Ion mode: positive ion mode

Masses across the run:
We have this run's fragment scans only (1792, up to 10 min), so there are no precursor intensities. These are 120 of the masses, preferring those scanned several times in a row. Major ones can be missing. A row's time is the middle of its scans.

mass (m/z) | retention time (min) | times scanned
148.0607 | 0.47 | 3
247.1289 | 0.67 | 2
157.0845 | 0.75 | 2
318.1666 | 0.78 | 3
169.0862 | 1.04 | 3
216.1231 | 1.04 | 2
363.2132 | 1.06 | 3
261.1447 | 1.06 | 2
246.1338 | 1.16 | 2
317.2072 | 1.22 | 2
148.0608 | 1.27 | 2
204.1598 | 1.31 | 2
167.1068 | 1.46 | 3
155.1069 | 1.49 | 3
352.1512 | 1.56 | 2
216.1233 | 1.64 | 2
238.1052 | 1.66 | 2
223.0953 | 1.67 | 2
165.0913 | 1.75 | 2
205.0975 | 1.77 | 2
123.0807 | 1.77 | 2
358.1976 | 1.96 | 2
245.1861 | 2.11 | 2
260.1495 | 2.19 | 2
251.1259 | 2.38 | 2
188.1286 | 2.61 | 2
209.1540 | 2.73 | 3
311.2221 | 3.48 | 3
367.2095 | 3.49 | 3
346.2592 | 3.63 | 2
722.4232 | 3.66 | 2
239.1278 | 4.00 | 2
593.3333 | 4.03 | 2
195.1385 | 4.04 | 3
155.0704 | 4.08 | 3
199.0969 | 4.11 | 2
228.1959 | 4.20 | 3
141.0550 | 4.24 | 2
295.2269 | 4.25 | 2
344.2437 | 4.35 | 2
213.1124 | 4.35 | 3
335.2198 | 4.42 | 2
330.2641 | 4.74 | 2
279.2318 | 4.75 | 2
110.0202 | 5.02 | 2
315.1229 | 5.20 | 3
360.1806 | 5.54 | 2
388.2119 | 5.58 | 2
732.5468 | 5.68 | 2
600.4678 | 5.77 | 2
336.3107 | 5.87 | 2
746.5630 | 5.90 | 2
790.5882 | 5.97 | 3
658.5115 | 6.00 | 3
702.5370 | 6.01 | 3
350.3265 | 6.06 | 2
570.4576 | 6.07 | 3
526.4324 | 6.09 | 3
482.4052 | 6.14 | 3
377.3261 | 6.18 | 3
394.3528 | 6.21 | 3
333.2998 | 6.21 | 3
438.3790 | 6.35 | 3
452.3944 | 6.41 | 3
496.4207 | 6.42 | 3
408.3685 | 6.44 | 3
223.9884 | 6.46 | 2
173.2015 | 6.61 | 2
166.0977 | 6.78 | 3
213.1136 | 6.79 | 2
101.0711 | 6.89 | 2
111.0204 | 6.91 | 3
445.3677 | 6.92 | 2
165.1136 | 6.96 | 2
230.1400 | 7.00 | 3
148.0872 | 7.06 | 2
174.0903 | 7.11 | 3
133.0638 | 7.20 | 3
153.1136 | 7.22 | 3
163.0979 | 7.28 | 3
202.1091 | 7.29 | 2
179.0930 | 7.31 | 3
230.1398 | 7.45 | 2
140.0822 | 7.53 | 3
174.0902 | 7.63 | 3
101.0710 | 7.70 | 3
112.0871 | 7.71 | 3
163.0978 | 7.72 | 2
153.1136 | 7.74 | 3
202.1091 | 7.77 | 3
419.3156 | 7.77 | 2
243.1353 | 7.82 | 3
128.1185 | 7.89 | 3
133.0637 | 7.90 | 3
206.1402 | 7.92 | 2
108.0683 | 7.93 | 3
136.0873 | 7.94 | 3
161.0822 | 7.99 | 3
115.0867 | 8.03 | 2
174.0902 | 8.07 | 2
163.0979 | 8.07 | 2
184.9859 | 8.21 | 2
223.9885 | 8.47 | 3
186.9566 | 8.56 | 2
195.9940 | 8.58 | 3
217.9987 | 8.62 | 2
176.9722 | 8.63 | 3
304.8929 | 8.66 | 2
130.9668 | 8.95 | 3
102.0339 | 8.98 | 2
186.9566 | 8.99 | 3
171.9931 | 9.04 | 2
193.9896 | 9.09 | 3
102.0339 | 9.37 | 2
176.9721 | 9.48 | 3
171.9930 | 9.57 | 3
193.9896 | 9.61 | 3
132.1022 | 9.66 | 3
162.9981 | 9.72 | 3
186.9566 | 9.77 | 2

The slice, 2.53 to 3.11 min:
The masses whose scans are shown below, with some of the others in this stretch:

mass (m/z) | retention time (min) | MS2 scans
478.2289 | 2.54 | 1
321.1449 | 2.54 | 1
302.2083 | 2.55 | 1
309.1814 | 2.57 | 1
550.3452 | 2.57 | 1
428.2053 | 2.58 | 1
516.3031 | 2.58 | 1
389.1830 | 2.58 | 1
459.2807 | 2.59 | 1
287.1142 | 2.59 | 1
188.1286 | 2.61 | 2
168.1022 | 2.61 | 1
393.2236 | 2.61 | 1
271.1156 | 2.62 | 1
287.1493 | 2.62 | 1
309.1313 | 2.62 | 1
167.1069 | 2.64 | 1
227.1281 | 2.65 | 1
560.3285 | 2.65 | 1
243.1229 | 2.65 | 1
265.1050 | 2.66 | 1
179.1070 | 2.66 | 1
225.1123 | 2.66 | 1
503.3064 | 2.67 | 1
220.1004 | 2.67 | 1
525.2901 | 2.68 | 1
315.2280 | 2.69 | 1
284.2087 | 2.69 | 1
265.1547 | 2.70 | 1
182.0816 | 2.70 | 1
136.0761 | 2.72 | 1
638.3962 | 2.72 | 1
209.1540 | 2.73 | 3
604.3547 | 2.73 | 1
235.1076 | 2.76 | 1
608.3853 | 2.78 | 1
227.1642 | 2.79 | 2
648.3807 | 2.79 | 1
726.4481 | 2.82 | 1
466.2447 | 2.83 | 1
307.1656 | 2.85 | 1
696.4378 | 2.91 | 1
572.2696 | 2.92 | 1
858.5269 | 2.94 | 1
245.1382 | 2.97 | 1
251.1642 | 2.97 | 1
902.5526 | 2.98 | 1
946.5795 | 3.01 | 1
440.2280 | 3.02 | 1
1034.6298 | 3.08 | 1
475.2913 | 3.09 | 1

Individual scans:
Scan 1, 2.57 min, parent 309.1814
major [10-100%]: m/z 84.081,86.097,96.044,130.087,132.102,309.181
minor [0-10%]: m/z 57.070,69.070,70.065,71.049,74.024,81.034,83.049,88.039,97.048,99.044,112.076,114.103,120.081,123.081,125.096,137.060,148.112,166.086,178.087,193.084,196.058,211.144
Best ion formula, uncertain: C16H25N2O4+. Likely class: Carboxylic acids and derivatives.
Peak assignments: 57.070 C4H9+ | 69.070 C5H9+ | 70.065 C4H8N+ | 71.049 C4H7O+ | 74.024 C2H4NO2+ | 81.034 C5H5O+ | 83.049 C5H7O+ | 84.081 C5H10N+ | 86.097 C5H12N+ | 88.039 C3H6NO2+ | 96.044 C5H6NO+ | 99.044 C5H7O2+ | 112.076 C6H10NO+ loss of C10H15NO3 | 120.081 C8H10N+ loss of C8H15NO4 | 123.081 C8H11O+ loss of C8H14N2O3 | 125.096 C8H13O+ loss of C8H12N2O3 | 130.087 C6H12NO2+ loss of C10H13NO2 | 132.102 C6H14NO2+ loss of C10H11NO2 | 137.060 C8H9O2+ loss of C8H16N2O2 | 148.112 C10H14N+ loss of C6H11NO4 | 166.086 C9H12NO2+ loss of C7H13NO2 | 178.087 C10H12NO2+ loss of C6H13NO2 | 211.144 C11H19N2O2+ loss of C5H6O2 | 309.181 C16H25N2O4+ precursor

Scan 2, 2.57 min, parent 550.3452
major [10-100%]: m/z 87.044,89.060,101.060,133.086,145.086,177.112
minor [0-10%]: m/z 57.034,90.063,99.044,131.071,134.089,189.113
[M+NH4]+ of C23H48O13; a weak lead is OCCOCCOCCOCC(COCCOCCO)(COCCOCCO)COCCOCCO or something close to it.
Peak assignments: 57.034 C3H5O+ | 87.044 C4H7O2+ | 89.060 C4H9O2+ | 101.060 C5H9O2+ | 133.086 C6H13O3+ | 145.086 C7H13O3+ | 177.112 C8H17O4+

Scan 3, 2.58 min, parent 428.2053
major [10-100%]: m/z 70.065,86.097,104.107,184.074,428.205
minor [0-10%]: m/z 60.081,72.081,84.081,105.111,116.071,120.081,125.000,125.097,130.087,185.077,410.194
Probably LPC 9:1;O2, C17H34NO9P, as [M+H]+.
Peak assignments: 60.081 C3H10N+ | 70.065 C4H8N+ | 72.081 C4H10N+ | 84.081 C5H10N+ | 86.097 C5H12N+ | 104.107 C5H14NO+ | 116.071 C5H10NO2+ | 125.000 C2H6O4P+ | 184.074 C5H15NO4P+ | 428.205 C17H35NO9P+ precursor

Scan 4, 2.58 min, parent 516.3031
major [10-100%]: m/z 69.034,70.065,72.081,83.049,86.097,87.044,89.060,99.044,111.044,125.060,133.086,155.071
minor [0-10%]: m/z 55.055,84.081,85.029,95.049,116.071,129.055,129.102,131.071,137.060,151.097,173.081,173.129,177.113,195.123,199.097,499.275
Best ion formula, uncertain: C22H46NO12+.
Peak assignments: 55.055 C4H7+ | 69.034 C4H5O+ | 83.049 C5H7O+ | 85.029 C4H5O2+ | 87.044 C4H7O2+ | 89.060 C4H9O2+ | 95.049 C6H7O+ | 99.044 C5H7O2+ | 111.044 C6H7O2+ | 125.060 C7H9O2+ | 129.055 C6H9O3+ | 131.071 C6H11O3+ | 133.086 C6H13O3+ | 137.060 C8H9O2+ | 151.097 C6H15O4+ | 155.071 C8H11O3+ | 173.081 C8H13O4+ | 177.113 C8H17O4+ | 195.123 C8H19O5+ | 199.097 C10H15O4+ | 499.275 C22H43O12+ loss of NH3

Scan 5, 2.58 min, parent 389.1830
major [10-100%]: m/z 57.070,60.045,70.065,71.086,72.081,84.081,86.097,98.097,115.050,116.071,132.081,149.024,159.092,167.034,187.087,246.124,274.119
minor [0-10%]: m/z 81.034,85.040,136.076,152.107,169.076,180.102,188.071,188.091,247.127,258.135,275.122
[M+H]+ of C19H24N4O5; probably NC(CO)C(=O)NC(Cc1c[nH]c2ccccc12)C(=O)N1CCCC1C(=O)O or a near isomer.
Peak assignments: 57.070 C4H9+ | 60.045 C2H6NO+ | 70.065 C4H8N+ | 71.086 C5H11+ | 72.081 C4H10N+ | 81.034 C5H5O+ | 84.081 C5H10N+ | 85.040 C3H5N2O+ | 86.097 C5H12N+ | 98.097 C6H12N+ | 115.050 C4H7N2O2+ | 116.071 C5H10NO2+ | 132.081 C9H10N+ | 136.076 C8H10NO+ | 149.024 C8H5O3+ | 152.107 C9H14NO+ | 159.092 C10H11N2+ | 167.034 C8H7O4+ | 169.076 C11H9N2+ | 180.102 C10H14NO2+ | 187.087 C11H11N2O+ | 188.071 C11H10NO2+ | 246.124 C13H16N3O2+ loss of C6H9NO3 | 274.119 C14H16N3O3+ loss of C5H9NO2

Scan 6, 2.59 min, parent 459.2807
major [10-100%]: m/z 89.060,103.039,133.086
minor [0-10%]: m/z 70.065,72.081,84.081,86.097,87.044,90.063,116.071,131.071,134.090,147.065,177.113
[M+H]+ of C20H42O11, probably decaethylene glycol, OCCOCCOCCOCCOCCOCCOCCOCCOCCOCCO. Likely class: Organooxygen compounds.
Peak assignments: 87.044 C4H7O2+ | 89.060 C4H9O2+ from *CCOCCO | 103.039 C4H7O3+ | 133.086 C6H13O3+ from *CCOCCOCCO | 177.113 C8H17O4+ from *CCOCCOCCOCCO
Chance of each structure for C20H42O11 [M+H]+: 79% decaethylene glycol, OCCOCCOCCOCCOCCOCCOCCOCCOCCOCCO | 21% none of these

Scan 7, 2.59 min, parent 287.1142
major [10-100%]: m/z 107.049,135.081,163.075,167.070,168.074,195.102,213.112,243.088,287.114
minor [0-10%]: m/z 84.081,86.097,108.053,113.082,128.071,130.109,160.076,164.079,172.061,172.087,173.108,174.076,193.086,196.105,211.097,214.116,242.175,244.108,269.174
Tentatively 10-(2-hydroxyethyl)-7,8-dimethylbenzo[g]pteridine-2,4-dione, Cc1cc2nc3c(=O)[nH]c(=O)nc-3n(CCO)c2cc1C (C14H14N4O3, [M+H]+). Likely class: Pteridines and derivatives.
Peak assignments: 107.049 C7H7O+ loss of C7H8N4O2 | 128.071 C6H10NO2+ loss of C8H5N3O | 135.081 C9H11O+ loss of C5H4N4O2 | 163.075 C10H11O2+ loss of C4H4N4O | 167.070 C9H11O3+ loss of C5H4N4 | 193.086 C11H13O3+ loss of C3H2N4 | 243.088 C12H11N4O2+ loss of C2H4O | 287.114 C14H15N4O3+ precursor
Chance of each structure for C14H14N4O3 [M+H]+: 53% 10-(2-hydroxyethyl)-7,8-dimethylbenzo[g]pteridine-2,4-dione, Cc1cc2nc3c(=O)[nH]c(=O)nc-3n(CCO)c2cc1C | 3% Cc1cc2nc3nc(O)n(CCO)c(=O)c3nc2cc1C (in silico) | 44% none of these

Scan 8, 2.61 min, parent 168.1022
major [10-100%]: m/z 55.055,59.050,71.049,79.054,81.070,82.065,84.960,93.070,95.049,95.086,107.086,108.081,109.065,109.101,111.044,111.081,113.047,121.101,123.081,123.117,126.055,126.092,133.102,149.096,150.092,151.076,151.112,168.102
Composition C9H14NO2+; not identified further.
Peak assignments: 55.055 C4H7+ loss of C5H7NO2 | 59.050 C3H7O+ loss of C6H7NO | 71.049 C4H7O+ loss of C5H7NO | 79.054 C6H7+ loss of C3H7NO2 | 81.070 C6H9+ loss of C3H5NO2 | 82.065 C5H8N+ loss of C4H6O2 | 93.070 C7H9+ loss of C2H5NO2 | 95.049 C6H7O+ loss of C3H7NO | 95.086 C7H11+ loss of C2H3NO2 | 107.086 C8H11+ loss of CH3NO2 | 108.081 C7H10N+ loss of C2H4O2 | 109.065 C7H9O+ loss of C2H5NO | 109.101 C8H13+ loss of CHNO2 | 111.044 C6H7O2+ loss of C3H7N | 111.081 C7H11O+ loss of C2H3NO | 123.081 C8H11O+ loss of CH3NO | 126.055 C6H8NO2+ loss of C3H6 | 126.092 C7H12NO+ loss of C2H2O | 150.092 C9H12NO+ loss of H2O | 151.076 C9H11O2+ loss of NH3 | 168.102 C9H14NO2+ precursor

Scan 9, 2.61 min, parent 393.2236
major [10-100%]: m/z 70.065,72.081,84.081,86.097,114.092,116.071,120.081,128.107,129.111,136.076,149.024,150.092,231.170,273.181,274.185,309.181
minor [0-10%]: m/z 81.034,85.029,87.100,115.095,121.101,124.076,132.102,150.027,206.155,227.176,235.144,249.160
C17H33N2O8+; most likely C17H32N2O8 as [M+H]+. No structure assigned. Likely class: Carboxylic acids and derivatives.
Peak assignments: 70.065 C4H8N+ | 72.081 C4H10N+ | 81.034 C5H5O+ | 84.081 C5H10N+ | 85.029 C4H5O2+ | 86.097 C5H12N+ | 114.092 C6H12NO+ | 116.071 C5H10NO2+ | 120.081 C8H10N+ | 121.101 C9H13+ | 124.076 C7H10NO+ | 128.107 C7H14NO+ | 132.102 C6H14NO2+ | 136.076 C8H10NO+ | 149.024 C8H5O3+ | 150.092 C9H12NO+ | 206.155 C13H20NO+ | 227.176 C12H23N2O2+ loss of C5H10O6 | 231.170 C11H23N2O3+ loss of C6H10O5 | 249.160 C14H21N2O2+ | 273.181 C13H25N2O4+ loss of C4H8O4 | 309.181 C16H25N2O4+

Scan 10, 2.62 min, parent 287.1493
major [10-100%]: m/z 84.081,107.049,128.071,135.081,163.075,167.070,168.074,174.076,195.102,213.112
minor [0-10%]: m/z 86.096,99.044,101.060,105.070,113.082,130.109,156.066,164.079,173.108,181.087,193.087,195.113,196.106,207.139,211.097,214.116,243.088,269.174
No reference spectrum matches. Formula: undetermined. Fragments with one fitting formula: 135.081 C9H11O+, 128.071 C6H10NO2+, 107.049 C7H7O+, 84.081 C5H10N+. Often a marker: 84.081 (lysine or pipecolate immonium); isomers are possible.

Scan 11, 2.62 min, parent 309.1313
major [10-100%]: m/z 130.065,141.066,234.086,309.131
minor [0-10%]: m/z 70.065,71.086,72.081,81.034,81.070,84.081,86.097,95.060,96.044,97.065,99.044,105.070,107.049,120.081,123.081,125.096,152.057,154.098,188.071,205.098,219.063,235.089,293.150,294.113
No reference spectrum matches. Formula: undetermined. Fragments with one fitting formula: 154.098 C7H12N3O+, 141.066 C6H9N2O2+, 130.065 C9H8N+, 125.096 C8H13O+, 123.081 C8H11O+, 120.081 C8H10N+, 107.049 C7H7O+, 105.070 C8H9+, 99.044 C5H7O2+, 97.065 C6H9O+, 96.044 C5H6NO+, 95.060 C5H7N2+, 86.097 C5H12N+, 84.081 C5H10N+, 81.070 C6H9+, 81.034 C5H5O+, 72.081 C4H10N+, 71.086 C5H11+, 70.065 C4H8N+. Often a marker: 130.065 (indole methylene), 84.081 (lysine or pipecolate immonium), 70.065 (proline immonium); isomers are possible.

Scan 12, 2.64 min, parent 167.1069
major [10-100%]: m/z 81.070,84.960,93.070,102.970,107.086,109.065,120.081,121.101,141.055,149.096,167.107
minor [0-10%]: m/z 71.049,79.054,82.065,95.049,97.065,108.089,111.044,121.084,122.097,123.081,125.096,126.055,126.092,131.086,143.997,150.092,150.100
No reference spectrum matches. Formula: undetermined. Neutral losses: H2O to 149.096, CH2O2 to 121.101, C2H4O2 to 107.086. Fragments with one fitting formula: 149.096 C10H13O+, 126.092 C7H12NO+, 123.081 C8H11O+, 121.101 C9H13+, 120.081 C8H10N+, 109.065 C7H9O+, 107.086 C8H11+, 93.070 C7H9+, 81.070 C6H9+, 79.054 C6H7+, 71.049 C4H7O+. Often a marker: 120.081 (phenylalanine immonium); isomers are possible.

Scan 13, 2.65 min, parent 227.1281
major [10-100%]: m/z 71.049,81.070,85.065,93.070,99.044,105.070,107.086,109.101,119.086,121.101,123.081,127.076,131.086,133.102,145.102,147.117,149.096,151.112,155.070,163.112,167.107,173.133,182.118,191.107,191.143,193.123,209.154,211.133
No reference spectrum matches. Formula: undetermined. Neutral losses: 2 H2O to 191.107, C2H4O2 to 167.107, CH2O2 + H2O to 163.112, C6H10O4 to 81.070. Fragments with one fitting formula: 173.133 C13H17+, 163.112 C11H15O+, 155.070 C8H11O3+, 151.112 C10H15O+, 149.096 C10H13O+, 147.117 C11H15+, 133.102 C10H13+, 127.076 C7H11O2+, 123.081 C8H11O+, 121.101 C9H13+, 119.086 C9H11+, 109.101 C8H13+, 107.086 C8H11+, 105.070 C8H9+, 99.044 C5H7O2+, 93.070 C7H9+, 85.065 C5H9O+, 81.070 C6H9+, 71.049 C4H7O+.

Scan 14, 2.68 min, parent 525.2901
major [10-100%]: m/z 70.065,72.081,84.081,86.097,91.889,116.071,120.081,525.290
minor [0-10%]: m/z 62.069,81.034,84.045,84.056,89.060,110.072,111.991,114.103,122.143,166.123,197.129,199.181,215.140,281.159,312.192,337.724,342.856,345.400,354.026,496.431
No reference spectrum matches. Formula: undetermined. Fragments with one fitting formula: 166.123 C10H16NO+, 120.081 C8H10N+, 116.071 C5H10NO2+, 114.103 C5H12N3+, 110.072 C5H8N3+, 89.060 C4H9O2+, 86.097 C5H12N+, 84.081 C5H10N+, 84.056 C3H6N3+, 84.045 C4H6NO+, 81.034 C5H5O+, 72.081 C4H10N+, 70.065 C4H8N+. Often a marker: 120.081 (phenylalanine immonium), 86.097 (leucine or isoleucine immonium), 84.081 (lysine or pipecolate immonium); isomers are possible.

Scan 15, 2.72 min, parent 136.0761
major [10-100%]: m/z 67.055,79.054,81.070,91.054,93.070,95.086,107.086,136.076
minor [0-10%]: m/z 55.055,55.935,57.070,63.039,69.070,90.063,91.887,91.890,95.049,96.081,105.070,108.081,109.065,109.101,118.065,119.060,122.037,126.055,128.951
Composition C8H10NO+; not identified further. May be an in-source fragment.
Peak assignments: 55.055 C4H7+ loss of C4H3NO | 67.055 C5H7+ loss of C3H3NO | 69.070 C5H9+ loss of C3HNO | 79.054 C6H7+ loss of C2H3NO | 81.070 C6H9+ loss of C2HNO | 91.054 C7H7+ loss of CH3NO | 93.070 C7H9+ loss of HNCO | 95.049 C6H7O+ loss of C2H3N | 108.081 C7H10N+ loss of CO | 118.065 C8H8N+ loss of H2O | 136.076 C8H10NO+ precursor

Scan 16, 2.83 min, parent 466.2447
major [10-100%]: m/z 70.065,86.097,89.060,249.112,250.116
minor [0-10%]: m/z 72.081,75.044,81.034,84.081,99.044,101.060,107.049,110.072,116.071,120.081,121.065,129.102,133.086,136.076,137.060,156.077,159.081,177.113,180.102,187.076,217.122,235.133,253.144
C24H36NO8+; most likely C24H32O8 as [M+NH4]+. No structure assigned.
Peak assignments: 75.044 C3H7O2+ | 89.060 C4H9O2+ | 133.086 C6H13O3+ | 159.081 C11H11O+ | 180.102 C10H14NO2+ | 187.076 C12H11O2+ | 217.122 C14H17O2+ | 235.133 C14H19O3+ | 249.112 C14H17O4+ | 253.144 C14H21O4+

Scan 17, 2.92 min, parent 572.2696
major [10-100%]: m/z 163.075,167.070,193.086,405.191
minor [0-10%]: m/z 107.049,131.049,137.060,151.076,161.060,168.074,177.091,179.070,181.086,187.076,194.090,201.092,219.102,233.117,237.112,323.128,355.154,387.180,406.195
[M+NH4]+ of C27H38O12; a weak lead is Ssioriside, COc1cc(CC(CO)C(COC2OCC(O)C(O)C2O)Cc2cc(OC)c(O)c(OC)c2)cc(OC)c1O or something close to it. Likely class: Lignan glycosides.
Peak assignments: 151.076 C9H11O2+ | 161.060 C10H9O2+ | 163.075 C10H11O2+ | 167.070 C9H11O3+ | 181.086 C10H13O3+ | 193.086 C11H13O3+ | 233.117 C14H17O3+ | 405.191 C22H29O7+ loss of C5H13NO5

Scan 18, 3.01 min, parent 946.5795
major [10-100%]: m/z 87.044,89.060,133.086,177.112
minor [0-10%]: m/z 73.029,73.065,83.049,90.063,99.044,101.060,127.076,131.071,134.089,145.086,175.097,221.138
C41H88NO22+; most likely C41H84O22 as [M+NH4]+. No structure assigned.
Peak assignments: 87.044 C4H7O2+ | 89.060 C4H9O2+ | 101.060 C5H9O2+ | 131.071 C6H11O3+ | 133.086 C6H13O3+ | 145.086 C7H13O3+ | 177.112 C8H17O4+

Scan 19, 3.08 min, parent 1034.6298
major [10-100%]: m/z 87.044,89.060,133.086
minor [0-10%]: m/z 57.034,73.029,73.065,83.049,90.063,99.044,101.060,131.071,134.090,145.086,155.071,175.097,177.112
C45H96NO24+; most likely C45H92O24 as [M+NH4]+. No structure assigned.
Peak assignments: 73.065 C4H9O+ | 87.044 C4H7O2+ | 89.060 C4H9O2+ | 101.060 C5H9O2+ | 133.086 C6H13O3+ | 177.112 C8H17O4+
Chance of each structure for C45H92O24 [M+NH4]+: 50% OCCOCCOCCOCCOCCOCCOCCOCC(COCCOCCOCCOCCOCCOCCOCCO)OCCOCCOCCOCCOCCOCCOCCO | 50% none of these

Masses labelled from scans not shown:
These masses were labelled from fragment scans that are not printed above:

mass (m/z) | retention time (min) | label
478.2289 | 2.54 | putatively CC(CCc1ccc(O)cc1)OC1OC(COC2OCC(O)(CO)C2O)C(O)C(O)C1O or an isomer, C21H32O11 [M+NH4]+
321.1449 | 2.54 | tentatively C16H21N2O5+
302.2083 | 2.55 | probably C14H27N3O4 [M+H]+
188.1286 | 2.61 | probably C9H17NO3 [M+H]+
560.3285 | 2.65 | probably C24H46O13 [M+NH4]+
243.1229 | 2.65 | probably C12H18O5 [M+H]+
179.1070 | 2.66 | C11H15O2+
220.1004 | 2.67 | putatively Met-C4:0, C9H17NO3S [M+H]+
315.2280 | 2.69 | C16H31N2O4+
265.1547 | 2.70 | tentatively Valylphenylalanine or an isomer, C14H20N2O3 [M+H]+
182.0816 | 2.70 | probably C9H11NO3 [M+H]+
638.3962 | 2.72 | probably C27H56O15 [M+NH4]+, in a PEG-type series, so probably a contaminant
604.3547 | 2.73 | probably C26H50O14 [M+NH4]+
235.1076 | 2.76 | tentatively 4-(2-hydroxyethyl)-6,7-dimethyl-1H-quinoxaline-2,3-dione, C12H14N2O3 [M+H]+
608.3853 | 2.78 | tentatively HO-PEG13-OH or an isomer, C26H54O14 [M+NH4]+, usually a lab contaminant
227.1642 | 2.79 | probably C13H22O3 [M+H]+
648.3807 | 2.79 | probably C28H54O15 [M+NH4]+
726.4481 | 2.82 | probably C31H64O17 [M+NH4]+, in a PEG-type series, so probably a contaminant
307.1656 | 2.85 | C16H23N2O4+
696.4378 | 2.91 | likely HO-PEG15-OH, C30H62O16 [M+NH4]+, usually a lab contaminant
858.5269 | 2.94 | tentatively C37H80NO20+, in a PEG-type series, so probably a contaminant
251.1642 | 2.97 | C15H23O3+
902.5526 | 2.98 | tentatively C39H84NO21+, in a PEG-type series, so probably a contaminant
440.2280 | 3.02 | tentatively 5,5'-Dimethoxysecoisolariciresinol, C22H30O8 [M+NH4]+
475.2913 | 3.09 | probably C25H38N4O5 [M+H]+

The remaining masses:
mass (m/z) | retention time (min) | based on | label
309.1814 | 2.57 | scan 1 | tentatively C16H25N2O4+
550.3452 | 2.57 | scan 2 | tentatively OCCOCCOCCOCC(COCCOCCO)(COCCOCCO)COCCOCCO or an isomer, C23H48O13 [M+NH4]+, usually a lab contaminant
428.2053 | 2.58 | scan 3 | likely LPC 9:1;O2, C17H34NO9P [M+H]+
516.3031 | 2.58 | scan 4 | tentatively C22H46NO12+
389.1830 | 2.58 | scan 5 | likely NC(CO)C(=O)NC(Cc1c[nH]c2ccccc12)C(=O)N1CCCC1C(=O)O or an isomer, C19H24N4O5 [M+H]+
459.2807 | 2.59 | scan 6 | likely decaethylene glycol, C20H42O11 [M+H]+, usually a lab contaminant
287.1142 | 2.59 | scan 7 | tentatively 10-(2-hydroxyethyl)-7,8-dimethylbenzo[g]pteridine-2,4-dione, C14H14N4O3 [M+H]+
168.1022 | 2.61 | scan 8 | C9H14NO2+
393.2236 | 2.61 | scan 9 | probably C17H32N2O8 [M+H]+
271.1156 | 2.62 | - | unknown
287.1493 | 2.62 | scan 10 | unknown
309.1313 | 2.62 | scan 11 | unknown
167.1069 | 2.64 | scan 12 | unknown
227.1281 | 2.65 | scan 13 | unknown
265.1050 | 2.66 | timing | probably [M+Na]+ of the molecule that gives 243.1229 (C12H18O5)
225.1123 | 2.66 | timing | probably [M+H-H2O]+ of the molecule that gives 243.1229 (C12H18O5)
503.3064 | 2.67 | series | probably an ethoxylated polymer, one of a series with steps of C2H4O
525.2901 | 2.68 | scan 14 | unknown
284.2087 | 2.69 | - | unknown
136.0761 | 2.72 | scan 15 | C8H10NO+
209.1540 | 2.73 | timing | probably [M+H-H2O]+ of the molecule that gives 227.1642 (C13H22O3)
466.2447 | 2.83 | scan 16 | probably C24H32O8 [M+NH4]+
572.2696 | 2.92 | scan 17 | tentatively Ssioriside or an isomer, C27H38O12 [M+NH4]+
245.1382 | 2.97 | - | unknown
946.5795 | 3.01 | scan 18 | probably C41H84O22 [M+NH4]+, in a PEG-type series, so probably a contaminant
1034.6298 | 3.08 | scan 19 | probably C45H92O24 [M+NH4]+

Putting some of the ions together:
- At 2.65 min, 3 masses probably come from one molecule, C12H18O5: 243.1229 [M+H]+, 265.1050 [M+Na]+ and 225.1123 [M+H-H2O]+.
- At 2.79 min, 2 masses probably come from one molecule, C13H22O3: 227.1642 [M+H]+ and 209.1540 [M+H-H2O]+.